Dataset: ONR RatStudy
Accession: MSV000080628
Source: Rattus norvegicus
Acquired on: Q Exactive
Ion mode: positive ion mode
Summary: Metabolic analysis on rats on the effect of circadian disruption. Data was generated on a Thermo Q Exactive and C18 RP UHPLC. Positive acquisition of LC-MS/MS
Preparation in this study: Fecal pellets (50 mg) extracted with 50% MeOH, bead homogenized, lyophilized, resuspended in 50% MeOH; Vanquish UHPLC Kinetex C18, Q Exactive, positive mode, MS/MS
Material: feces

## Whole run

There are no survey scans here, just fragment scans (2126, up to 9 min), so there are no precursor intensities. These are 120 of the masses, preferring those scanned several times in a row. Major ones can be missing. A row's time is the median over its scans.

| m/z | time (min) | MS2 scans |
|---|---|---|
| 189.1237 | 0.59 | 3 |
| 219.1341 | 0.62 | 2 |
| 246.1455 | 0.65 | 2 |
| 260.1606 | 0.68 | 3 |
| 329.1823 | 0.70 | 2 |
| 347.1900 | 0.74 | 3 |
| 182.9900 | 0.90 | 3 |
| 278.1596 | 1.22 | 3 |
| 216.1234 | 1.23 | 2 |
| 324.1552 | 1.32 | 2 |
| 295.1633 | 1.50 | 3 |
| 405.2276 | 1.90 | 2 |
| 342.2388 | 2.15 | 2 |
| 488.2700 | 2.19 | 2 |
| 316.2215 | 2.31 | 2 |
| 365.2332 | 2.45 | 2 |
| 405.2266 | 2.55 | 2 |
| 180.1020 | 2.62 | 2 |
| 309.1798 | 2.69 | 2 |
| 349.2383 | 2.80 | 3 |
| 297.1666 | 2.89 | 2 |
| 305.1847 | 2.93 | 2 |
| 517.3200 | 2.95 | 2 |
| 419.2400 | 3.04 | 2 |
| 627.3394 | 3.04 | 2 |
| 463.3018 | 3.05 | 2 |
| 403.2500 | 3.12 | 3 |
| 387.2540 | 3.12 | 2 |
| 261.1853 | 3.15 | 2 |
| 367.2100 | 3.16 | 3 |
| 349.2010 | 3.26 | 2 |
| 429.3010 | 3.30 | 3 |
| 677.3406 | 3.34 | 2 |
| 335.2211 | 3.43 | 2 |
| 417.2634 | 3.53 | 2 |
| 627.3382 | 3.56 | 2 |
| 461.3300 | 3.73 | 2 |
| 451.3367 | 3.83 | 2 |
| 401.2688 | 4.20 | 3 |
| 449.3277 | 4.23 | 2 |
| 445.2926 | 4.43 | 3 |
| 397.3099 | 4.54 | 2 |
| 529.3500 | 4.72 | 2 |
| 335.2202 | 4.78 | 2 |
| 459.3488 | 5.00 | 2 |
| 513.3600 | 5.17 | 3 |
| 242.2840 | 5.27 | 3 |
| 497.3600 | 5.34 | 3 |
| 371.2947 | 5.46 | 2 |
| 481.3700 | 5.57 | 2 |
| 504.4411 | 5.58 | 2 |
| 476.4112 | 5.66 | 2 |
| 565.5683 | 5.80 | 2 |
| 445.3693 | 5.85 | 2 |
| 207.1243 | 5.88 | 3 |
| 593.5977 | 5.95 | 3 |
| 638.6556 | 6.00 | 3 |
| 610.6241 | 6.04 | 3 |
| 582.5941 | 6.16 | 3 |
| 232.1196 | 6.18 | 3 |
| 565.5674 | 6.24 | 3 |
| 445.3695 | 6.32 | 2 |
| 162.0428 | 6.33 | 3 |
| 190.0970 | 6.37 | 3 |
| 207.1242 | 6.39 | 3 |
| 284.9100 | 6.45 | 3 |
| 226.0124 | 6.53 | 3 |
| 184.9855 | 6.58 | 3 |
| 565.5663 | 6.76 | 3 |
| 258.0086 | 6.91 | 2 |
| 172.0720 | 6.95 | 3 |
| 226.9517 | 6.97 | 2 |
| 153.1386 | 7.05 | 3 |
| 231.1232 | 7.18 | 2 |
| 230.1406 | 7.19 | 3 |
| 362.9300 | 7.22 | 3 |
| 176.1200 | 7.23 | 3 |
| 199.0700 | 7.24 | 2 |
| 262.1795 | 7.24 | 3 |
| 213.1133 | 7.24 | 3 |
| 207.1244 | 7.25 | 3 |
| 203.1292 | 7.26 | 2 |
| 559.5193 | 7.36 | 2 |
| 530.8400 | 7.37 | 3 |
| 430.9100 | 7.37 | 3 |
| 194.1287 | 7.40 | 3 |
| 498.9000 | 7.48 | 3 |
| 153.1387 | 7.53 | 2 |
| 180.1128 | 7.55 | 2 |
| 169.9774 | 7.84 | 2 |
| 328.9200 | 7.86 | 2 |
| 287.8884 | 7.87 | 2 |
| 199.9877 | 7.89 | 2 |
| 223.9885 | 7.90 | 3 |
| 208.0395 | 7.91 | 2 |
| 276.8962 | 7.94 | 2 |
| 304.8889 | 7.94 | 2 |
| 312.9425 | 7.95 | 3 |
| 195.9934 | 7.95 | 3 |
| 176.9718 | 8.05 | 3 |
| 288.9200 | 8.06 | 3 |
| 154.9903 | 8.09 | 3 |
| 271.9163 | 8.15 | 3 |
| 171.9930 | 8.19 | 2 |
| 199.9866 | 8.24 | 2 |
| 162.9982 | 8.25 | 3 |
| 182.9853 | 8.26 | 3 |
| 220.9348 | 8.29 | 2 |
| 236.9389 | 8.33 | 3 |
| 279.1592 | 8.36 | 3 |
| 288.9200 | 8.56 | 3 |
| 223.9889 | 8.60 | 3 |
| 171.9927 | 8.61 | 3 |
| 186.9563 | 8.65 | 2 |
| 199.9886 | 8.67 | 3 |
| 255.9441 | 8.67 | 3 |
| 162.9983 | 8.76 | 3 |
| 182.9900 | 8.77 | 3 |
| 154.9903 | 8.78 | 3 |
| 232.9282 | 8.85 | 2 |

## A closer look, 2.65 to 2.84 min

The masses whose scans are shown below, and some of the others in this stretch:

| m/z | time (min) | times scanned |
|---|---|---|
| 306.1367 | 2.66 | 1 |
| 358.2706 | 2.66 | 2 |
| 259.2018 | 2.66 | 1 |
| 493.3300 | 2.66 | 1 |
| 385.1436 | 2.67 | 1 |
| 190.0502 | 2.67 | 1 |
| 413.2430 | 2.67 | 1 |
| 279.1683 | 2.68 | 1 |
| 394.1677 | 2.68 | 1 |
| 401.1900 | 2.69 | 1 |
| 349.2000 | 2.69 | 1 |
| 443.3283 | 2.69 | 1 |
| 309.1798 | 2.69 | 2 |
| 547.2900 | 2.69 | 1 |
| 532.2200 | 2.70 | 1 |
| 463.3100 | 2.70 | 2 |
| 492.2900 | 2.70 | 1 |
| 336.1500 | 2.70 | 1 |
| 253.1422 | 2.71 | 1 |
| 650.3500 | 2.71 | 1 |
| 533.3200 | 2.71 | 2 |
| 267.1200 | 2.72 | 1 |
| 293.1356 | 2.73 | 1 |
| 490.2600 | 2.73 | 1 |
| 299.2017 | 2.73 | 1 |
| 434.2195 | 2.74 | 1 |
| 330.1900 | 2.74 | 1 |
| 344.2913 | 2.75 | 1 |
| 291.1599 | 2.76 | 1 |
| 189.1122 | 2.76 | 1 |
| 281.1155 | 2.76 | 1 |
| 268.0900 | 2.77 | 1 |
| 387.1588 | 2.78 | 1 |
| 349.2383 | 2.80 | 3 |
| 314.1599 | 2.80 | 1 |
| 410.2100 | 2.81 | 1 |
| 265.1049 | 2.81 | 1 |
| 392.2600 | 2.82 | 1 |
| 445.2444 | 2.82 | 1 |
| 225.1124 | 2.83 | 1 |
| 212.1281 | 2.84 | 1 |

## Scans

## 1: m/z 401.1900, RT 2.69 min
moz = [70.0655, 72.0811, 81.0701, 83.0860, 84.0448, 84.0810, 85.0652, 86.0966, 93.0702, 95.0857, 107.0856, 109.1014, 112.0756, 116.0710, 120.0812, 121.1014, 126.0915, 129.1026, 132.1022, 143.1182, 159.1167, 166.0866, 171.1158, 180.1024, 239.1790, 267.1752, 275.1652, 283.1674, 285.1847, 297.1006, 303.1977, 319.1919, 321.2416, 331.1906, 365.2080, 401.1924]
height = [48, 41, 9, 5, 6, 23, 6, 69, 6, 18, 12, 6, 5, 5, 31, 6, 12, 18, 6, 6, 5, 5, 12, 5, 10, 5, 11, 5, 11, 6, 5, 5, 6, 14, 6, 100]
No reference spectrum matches. Ranked ion formulas (unconfirmed): C22H29N2O3S+, score 0.51. Top candidate: [M+H]+ of C22H28N2O3S. If C22H29N2O3S+: assigned ions: 285.1847 C19H25O2+, 275.1652 C17H23O3+, 239.1790 C18H23+, 180.1024 C10H14NO2+, 171.1158 C13H15+, 166.0866 C9H12NO2+, 159.1167 C12H15+, 143.1182 C7H15N2O+, 132.1022 C6H14NO2+, 129.1026 C6H13N2O+, 126.0915 C7H12NO+, 121.1014 C9H13+, 120.0812 C8H10N+, 116.0710 C5H10NO2+, 112.0756 C6H10NO+, 109.1014 C8H13+, 107.0856 C8H11+, 95.0857 C7H11+, 93.0702 C7H9+, 86.0966 C5H12N+, 85.0652 C5H9O+, 84.0810 C5H10N+, 84.0448 C4H6NO+, 83.0860 C6H11+, 81.0701 C6H9+, 72.0811 C4H10N+, 70.0655 C4H8N+.

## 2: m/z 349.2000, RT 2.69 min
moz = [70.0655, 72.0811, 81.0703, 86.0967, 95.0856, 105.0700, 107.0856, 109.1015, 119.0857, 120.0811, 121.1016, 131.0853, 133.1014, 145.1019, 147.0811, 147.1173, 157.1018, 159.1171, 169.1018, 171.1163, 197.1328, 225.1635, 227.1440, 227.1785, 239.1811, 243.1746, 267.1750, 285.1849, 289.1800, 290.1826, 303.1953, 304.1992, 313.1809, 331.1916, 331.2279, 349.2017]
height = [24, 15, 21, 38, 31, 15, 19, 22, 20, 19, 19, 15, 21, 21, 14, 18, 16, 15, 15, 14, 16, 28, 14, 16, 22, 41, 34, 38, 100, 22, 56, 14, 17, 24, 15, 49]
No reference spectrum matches. No confident formula. Losses from the precursor: CH2O2 to 303.1953, C2H4O2 to 289.1800, CH2O2 + H2O to 285.1849. Fragments with one fitting formula: 169.1018 C13H13+, 159.1171 C12H15+, 157.1018 C12H13+, 147.1173 C11H15+, 145.1019 C11H13+, 133.1014 C10H13+, 131.0853 C10H11+, 121.1016 C9H13+, 120.0811 C8H10N+, 119.0857 C9H11+, 109.1015 C8H13+, 107.0856 C8H11+, 105.0700 C8H9+, 95.0856 C7H11+, 86.0967 C5H12N+, 81.0703 C6H9+, 72.0811 C4H10N+, 70.0655 C4H8N+.

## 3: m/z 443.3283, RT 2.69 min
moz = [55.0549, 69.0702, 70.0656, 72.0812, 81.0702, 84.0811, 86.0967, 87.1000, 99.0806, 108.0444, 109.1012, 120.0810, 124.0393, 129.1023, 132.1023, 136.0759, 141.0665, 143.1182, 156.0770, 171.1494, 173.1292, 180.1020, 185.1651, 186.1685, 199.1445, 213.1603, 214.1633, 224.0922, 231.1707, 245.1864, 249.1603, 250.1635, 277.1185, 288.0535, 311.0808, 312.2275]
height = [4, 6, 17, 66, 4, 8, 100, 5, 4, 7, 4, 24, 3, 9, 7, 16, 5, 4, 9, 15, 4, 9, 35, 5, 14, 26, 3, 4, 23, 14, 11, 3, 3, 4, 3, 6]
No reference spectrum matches. Ranked ion formulas (unconfirmed): C27H43N2O3+, score 0.28. Fragments with one fitting formula: 120.0810 C8H10N+, 86.0967 C5H12N+, 84.0811 C5H10N+, 72.0812 C4H10N+, 70.0656 C4H8N+, 69.0702 C5H9+.

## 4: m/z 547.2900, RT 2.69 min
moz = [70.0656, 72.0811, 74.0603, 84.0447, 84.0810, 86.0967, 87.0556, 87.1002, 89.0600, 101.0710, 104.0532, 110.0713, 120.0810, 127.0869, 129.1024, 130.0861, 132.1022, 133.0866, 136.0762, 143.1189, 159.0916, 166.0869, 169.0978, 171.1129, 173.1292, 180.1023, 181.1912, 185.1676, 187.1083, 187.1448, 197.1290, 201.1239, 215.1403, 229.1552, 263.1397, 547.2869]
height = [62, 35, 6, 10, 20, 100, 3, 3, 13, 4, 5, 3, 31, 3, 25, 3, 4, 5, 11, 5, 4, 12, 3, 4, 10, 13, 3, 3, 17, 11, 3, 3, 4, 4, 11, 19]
Tentative composition C26H39N6O7+. Confidence 0.59.
Structure candidates for C26H38N6O7 [M+H]+, most likely first: CC(NC(=O)C1CCCN1C(=O)C(NC(=O)C(CC(N)=O)NC(=O)C(N)Cc1ccccc1)C(C)C)C(=O)O (in silico) (12%); not listed (88%)
Assigned peaks: 547.2869 = precursor; 263.1397 = C14H19N2O3+; 229.1552 = C11H21N2O3+; 187.1448 = C9H19N2O2+; 187.1083 = C8H15N2O3+; 180.1023 = C10H14NO2+; 173.1292 = C8H17N2O2+; 166.0869 = C9H12NO2+; 159.0916 = C10H11N2+; 143.1189 = C7H15N2O+; 136.0762 = C8H10NO+; 129.1024 = C6H13N2O+; 120.0810 = C8H10N+; 101.0710 = C4H9N2O+; 86.0967 = C5H12N+; 84.0810 = C5H10N+; 84.0447 = C4H6NO+; 74.0603 = C3H8NO+; 72.0811 = C4H10N+; 70.0656 = C4H8N+

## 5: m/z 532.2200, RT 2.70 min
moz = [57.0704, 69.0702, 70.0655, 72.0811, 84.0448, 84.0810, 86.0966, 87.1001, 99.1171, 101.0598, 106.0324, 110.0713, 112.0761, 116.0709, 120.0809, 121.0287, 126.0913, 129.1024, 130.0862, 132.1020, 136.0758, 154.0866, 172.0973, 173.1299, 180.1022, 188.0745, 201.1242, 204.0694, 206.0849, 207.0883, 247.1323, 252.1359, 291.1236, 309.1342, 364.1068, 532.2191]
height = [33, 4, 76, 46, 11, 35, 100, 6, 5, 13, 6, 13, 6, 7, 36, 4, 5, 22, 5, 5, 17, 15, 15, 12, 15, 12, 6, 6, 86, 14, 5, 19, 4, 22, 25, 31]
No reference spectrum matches. No confident formula. Fragments with one fitting formula: 120.0809 C8H10N+, 116.0709 C5H10NO2+, 99.1171 C7H15+, 86.0966 C5H12N+, 84.0810 C5H10N+, 84.0448 C4H6NO+, 72.0811 C4H10N+, 70.0655 C4H8N+, 57.0704 C4H9+.

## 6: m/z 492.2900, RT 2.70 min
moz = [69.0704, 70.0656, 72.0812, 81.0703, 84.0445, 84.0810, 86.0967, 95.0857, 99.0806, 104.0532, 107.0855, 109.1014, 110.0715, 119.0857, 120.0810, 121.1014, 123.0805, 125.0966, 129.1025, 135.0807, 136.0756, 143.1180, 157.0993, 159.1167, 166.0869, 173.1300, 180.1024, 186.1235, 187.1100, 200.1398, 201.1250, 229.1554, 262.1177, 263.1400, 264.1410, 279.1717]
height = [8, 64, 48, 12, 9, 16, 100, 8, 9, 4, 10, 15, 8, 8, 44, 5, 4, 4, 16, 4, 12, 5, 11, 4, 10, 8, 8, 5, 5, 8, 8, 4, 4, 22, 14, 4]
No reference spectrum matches. Ranked ion formulas (unconfirmed): C26H42N3O4S+, score 0.09. Fragments with one fitting formula: 120.0810 C8H10N+, 119.0857 C9H11+, 109.1014 C8H13+, 107.0855 C8H11+, 95.0857 C7H11+, 86.0967 C5H12N+, 84.0810 C5H10N+, 84.0445 C4H6NO+, 81.0703 C6H9+, 72.0812 C4H10N+, 70.0656 C4H8N+, 69.0704 C5H9+.

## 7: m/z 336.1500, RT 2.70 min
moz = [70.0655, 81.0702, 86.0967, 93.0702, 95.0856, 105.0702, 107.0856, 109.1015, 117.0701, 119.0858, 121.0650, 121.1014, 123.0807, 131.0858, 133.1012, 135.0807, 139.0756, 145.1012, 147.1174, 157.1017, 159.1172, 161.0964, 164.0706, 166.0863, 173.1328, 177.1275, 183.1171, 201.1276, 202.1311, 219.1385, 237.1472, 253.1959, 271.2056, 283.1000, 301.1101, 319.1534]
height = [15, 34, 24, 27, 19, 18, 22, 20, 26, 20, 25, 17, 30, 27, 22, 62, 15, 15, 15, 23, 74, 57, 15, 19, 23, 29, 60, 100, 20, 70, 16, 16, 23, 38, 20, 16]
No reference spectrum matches. No confident formula. Fragments with one fitting formula: 173.1328 C13H17+, 159.1172 C12H15+, 157.1017 C12H13+, 147.1174 C11H15+, 145.1012 C11H13+, 133.1012 C10H13+, 131.0858 C10H11+, 121.1014 C9H13+, 119.0858 C9H11+, 117.0701 C9H9+, 109.1015 C8H13+, 107.0856 C8H11+, 105.0702 C8H9+, 95.0856 C7H11+, 93.0702 C7H9+, 86.0967 C5H12N+, 81.0702 C6H9+, 70.0655 C4H8N+.

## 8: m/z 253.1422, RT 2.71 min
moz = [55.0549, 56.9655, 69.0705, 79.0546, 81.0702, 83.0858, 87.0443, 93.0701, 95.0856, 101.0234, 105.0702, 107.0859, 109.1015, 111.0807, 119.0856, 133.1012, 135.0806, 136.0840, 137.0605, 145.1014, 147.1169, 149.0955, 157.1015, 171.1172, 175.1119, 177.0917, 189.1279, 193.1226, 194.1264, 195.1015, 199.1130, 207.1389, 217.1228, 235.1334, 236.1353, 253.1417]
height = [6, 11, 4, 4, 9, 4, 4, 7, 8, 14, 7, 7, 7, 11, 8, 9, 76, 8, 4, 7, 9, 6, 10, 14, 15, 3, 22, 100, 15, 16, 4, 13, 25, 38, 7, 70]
Ion C14H21O4+, likely [M+H]+ of C14H20O4; structure open. Confidence 0.83.
Assigned peaks: 253.1417 = precursor; 235.1334 = C14H19O3+ loss of H2O; 217.1228 = C14H17O2+ loss of 2 H2O; 207.1389 = C13H19O2+ loss of CH2O2; 195.1015 = C11H15O3+ loss of C3H6O; 193.1226 = C12H17O2+ loss of C2H4O2; 189.1279 = C13H17O+ loss of CH2O2 + H2O; 175.1119 = C12H15O+ loss of C2H6O3; 171.1172 = C13H15+; 157.1015 = C12H13+; 149.0955 = C10H13O+; 147.1169 = C11H15+; 145.1014 = C11H13+; 135.0806 = C9H11O+; 133.1012 = C10H13+; 119.0856 = C9H11+; 111.0807 = C7H11O+; 109.1015 = C8H13+; 107.0859 = C8H11+; 105.0702 = C8H9+; 101.0234 = C4H5O3+; 95.0856 = C7H11+; 93.0701 = C7H9+; 81.0702 = C6H9+; 79.0546 = C6H7+; 55.0549 = C4H7+

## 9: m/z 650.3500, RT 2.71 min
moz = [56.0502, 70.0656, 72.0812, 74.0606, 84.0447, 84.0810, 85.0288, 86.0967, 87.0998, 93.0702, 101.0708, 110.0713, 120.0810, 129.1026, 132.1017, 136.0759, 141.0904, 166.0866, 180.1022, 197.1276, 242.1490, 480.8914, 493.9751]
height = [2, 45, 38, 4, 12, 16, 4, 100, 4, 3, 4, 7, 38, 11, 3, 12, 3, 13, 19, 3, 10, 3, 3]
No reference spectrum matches. No confident formula. Fragments with one fitting formula: 120.0810 C8H10N+, 86.0967 C5H12N+, 84.0810 C5H10N+, 84.0447 C4H6NO+, 72.0812 C4H10N+, 70.0656 C4H8N+.

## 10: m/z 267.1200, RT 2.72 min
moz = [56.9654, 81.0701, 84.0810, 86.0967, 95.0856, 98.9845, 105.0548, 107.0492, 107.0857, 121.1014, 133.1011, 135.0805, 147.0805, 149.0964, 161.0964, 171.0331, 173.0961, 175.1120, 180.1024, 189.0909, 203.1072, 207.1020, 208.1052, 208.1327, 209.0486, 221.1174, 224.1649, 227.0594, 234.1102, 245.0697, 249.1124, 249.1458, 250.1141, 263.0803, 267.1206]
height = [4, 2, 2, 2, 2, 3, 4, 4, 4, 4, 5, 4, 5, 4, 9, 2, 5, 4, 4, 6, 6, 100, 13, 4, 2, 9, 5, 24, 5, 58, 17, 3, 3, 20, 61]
Tentative composition C12H20NaO5+. A better scan would help confirm this.

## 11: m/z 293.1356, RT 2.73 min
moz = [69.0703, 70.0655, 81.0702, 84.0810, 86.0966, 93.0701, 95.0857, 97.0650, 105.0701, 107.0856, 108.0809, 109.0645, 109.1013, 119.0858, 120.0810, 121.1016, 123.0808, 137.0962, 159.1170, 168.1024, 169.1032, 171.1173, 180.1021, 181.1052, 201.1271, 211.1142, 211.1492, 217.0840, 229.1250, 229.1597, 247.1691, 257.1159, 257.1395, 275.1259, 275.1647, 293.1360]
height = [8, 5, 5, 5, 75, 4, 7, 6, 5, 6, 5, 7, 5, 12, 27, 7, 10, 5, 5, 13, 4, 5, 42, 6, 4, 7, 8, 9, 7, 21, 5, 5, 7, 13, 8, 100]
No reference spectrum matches. Ranked ion formulas (unconfirmed): C12H25N2O2S2+, score 0.14. Losses from the precursor: H2O to 275.1259. Fragments with one fitting formula: 121.1016 C9H13+, 120.0810 C8H10N+, 119.0858 C9H11+, 109.1013 C8H13+, 108.0809 C7H10N+, 107.0856 C8H11+, 105.0701 C8H9+, 95.0857 C7H11+, 93.0701 C7H9+, 86.0966 C5H12N+, 84.0810 C5H10N+, 81.0702 C6H9+, 70.0655 C4H8N+, 69.0703 C5H9+.

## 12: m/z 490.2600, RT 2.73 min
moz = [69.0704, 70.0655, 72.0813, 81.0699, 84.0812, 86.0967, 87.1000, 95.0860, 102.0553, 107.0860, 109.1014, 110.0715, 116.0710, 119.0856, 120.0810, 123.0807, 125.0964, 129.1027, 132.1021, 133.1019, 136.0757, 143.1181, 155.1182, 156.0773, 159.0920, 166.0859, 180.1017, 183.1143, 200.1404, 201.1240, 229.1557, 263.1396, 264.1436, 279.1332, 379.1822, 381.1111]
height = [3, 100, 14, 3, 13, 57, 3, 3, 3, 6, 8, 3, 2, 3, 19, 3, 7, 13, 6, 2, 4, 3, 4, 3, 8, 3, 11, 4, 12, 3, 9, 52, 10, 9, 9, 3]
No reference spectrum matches. No confident formula. Fragments with one fitting formula: 120.0810 C8H10N+, 109.1014 C8H13+, 107.0860 C8H11+, 86.0967 C5H12N+, 84.0812 C5H10N+, 72.0813 C4H10N+, 70.0655 C4H8N+.

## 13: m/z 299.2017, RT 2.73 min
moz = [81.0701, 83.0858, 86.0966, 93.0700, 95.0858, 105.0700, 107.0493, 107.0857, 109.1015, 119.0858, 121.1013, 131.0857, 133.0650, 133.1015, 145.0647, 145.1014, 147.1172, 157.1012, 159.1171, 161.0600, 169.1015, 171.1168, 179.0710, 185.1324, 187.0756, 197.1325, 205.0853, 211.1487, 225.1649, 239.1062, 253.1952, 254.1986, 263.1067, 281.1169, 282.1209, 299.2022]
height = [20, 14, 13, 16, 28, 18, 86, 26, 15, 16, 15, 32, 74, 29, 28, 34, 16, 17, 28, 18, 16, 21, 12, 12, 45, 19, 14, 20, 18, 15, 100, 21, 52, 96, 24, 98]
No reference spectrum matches. No confident formula. Losses from the precursor: CH2O2 to 253.1952. Fragments with one fitting formula: 171.1168 C13H15+, 169.1015 C13H13+, 159.1171 C12H15+, 157.1012 C12H13+, 147.1172 C11H15+, 145.1014 C11H13+, 133.1015 C10H13+, 131.0857 C10H11+, 121.1013 C9H13+, 119.0858 C9H11+, 109.1015 C8H13+, 107.0857 C8H11+, 105.0700 C8H9+, 95.0858 C7H11+, 93.0700 C7H9+, 86.0966 C5H12N+, 83.0858 C6H11+, 81.0701 C6H9+.

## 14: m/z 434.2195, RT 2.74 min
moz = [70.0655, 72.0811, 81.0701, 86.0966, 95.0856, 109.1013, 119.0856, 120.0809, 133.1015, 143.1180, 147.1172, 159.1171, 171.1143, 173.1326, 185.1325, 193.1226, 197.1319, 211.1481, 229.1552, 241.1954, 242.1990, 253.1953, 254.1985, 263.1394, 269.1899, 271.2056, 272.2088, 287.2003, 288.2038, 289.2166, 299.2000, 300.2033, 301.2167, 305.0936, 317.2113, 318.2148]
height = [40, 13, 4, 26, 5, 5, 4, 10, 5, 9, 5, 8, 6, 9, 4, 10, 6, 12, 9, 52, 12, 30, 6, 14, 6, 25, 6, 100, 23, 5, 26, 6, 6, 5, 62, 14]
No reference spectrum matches. No confident formula. Fragments with one fitting formula: 173.1326 C13H17+, 159.1171 C12H15+, 147.1172 C11H15+, 133.1015 C10H13+, 120.0809 C8H10N+, 86.0966 C5H12N+, 72.0811 C4H10N+, 70.0655 C4H8N+.

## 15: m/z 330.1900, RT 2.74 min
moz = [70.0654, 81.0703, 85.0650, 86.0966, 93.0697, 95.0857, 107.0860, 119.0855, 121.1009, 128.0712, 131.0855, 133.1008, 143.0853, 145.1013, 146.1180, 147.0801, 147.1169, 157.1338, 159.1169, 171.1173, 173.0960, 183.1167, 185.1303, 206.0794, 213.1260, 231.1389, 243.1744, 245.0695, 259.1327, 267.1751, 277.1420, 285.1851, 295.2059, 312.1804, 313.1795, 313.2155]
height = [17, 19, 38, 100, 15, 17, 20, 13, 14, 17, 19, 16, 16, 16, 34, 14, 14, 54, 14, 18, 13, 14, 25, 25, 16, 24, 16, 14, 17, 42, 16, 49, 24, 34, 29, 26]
Composition C16H28NO6+; not identified further. A better scan would help confirm this. Confidence 0.90.
Assigned peaks: 312.1804 = C16H26NO5+ loss of H2O; 277.1420 = C16H21O4+ loss of 2 H2O + NH3; 259.1327 = C16H19O3+; 231.1389 = C15H19O2+; 183.1167 = C14H15+; 173.0960 = C12H13O+; 171.1173 = C13H15+; 159.1169 = C12H15+; 147.1169 = C11H15+; 147.0801 = C10H11O+; 146.1180 = C7H16NO2+; 145.1013 = C11H13+; 143.0853 = C11H11+; 133.1008 = C10H13+; 131.0855 = C10H11+; 128.0712 = C6H10NO2+; 121.1009 = C9H13+; 119.0855 = C9H11+; 107.0860 = C8H11+; 95.0857 = C7H11+; 93.0697 = C7H9+; 86.0966 = C5H12N+; 85.0650 = C5H9O+; 81.0703 = C6H9+; 70.0654 = C4H8N+

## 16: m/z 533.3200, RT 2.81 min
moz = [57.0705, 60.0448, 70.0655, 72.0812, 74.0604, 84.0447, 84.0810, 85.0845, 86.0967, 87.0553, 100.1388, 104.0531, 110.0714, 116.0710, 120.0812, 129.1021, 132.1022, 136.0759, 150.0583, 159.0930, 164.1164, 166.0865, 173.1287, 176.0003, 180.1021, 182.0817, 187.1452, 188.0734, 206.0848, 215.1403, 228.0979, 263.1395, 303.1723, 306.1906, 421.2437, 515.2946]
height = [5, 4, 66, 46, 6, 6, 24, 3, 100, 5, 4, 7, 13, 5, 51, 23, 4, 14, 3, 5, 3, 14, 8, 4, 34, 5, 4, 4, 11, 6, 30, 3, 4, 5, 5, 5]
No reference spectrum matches. No confident formula. Fragments with one fitting formula: 120.0812 C8H10N+, 87.0553 C3H7N2O+, 86.0967 C5H12N+, 84.0810 C5H10N+, 84.0447 C4H6NO+, 74.0604 C3H8NO+, 72.0812 C4H10N+, 70.0655 C4H8N+.

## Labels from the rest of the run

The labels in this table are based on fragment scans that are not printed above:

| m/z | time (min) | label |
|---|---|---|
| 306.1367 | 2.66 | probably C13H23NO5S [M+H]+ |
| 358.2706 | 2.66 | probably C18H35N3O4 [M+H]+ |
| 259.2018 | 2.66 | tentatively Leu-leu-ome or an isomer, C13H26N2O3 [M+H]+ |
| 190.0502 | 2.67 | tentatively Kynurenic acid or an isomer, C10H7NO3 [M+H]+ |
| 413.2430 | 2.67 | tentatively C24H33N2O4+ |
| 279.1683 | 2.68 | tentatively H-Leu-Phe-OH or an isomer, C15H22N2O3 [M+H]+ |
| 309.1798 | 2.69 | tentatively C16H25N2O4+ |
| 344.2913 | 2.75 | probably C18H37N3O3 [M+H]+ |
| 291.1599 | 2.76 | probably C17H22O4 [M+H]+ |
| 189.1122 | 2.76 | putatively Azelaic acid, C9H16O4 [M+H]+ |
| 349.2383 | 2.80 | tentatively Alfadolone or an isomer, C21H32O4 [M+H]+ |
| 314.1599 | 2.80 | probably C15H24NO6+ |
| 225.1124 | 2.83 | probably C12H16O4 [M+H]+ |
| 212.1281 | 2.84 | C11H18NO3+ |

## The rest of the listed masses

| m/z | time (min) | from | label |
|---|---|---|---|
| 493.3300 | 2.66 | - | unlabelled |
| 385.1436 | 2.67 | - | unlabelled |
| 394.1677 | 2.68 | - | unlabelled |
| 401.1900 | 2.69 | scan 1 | unlabelled |
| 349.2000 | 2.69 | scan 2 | unlabelled |
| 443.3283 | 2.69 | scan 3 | unlabelled |
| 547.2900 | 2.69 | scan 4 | tentatively C26H39N6O7+ |
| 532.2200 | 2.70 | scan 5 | unlabelled |
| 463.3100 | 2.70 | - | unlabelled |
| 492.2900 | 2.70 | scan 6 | unlabelled |
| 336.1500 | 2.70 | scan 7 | unlabelled |
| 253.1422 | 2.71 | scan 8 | probably C14H20O4 [M+H]+ |
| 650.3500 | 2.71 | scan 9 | unlabelled |
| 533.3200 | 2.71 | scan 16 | unlabelled |
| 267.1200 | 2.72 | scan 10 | tentatively C12H20NaO5+ |
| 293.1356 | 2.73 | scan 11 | unlabelled |
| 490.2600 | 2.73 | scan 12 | unlabelled |
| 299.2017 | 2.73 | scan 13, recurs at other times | unlabelled (perhaps background, or a peak's tail) |
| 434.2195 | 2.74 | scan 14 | unlabelled |
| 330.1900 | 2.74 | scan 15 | probably C16H28NO6+ |
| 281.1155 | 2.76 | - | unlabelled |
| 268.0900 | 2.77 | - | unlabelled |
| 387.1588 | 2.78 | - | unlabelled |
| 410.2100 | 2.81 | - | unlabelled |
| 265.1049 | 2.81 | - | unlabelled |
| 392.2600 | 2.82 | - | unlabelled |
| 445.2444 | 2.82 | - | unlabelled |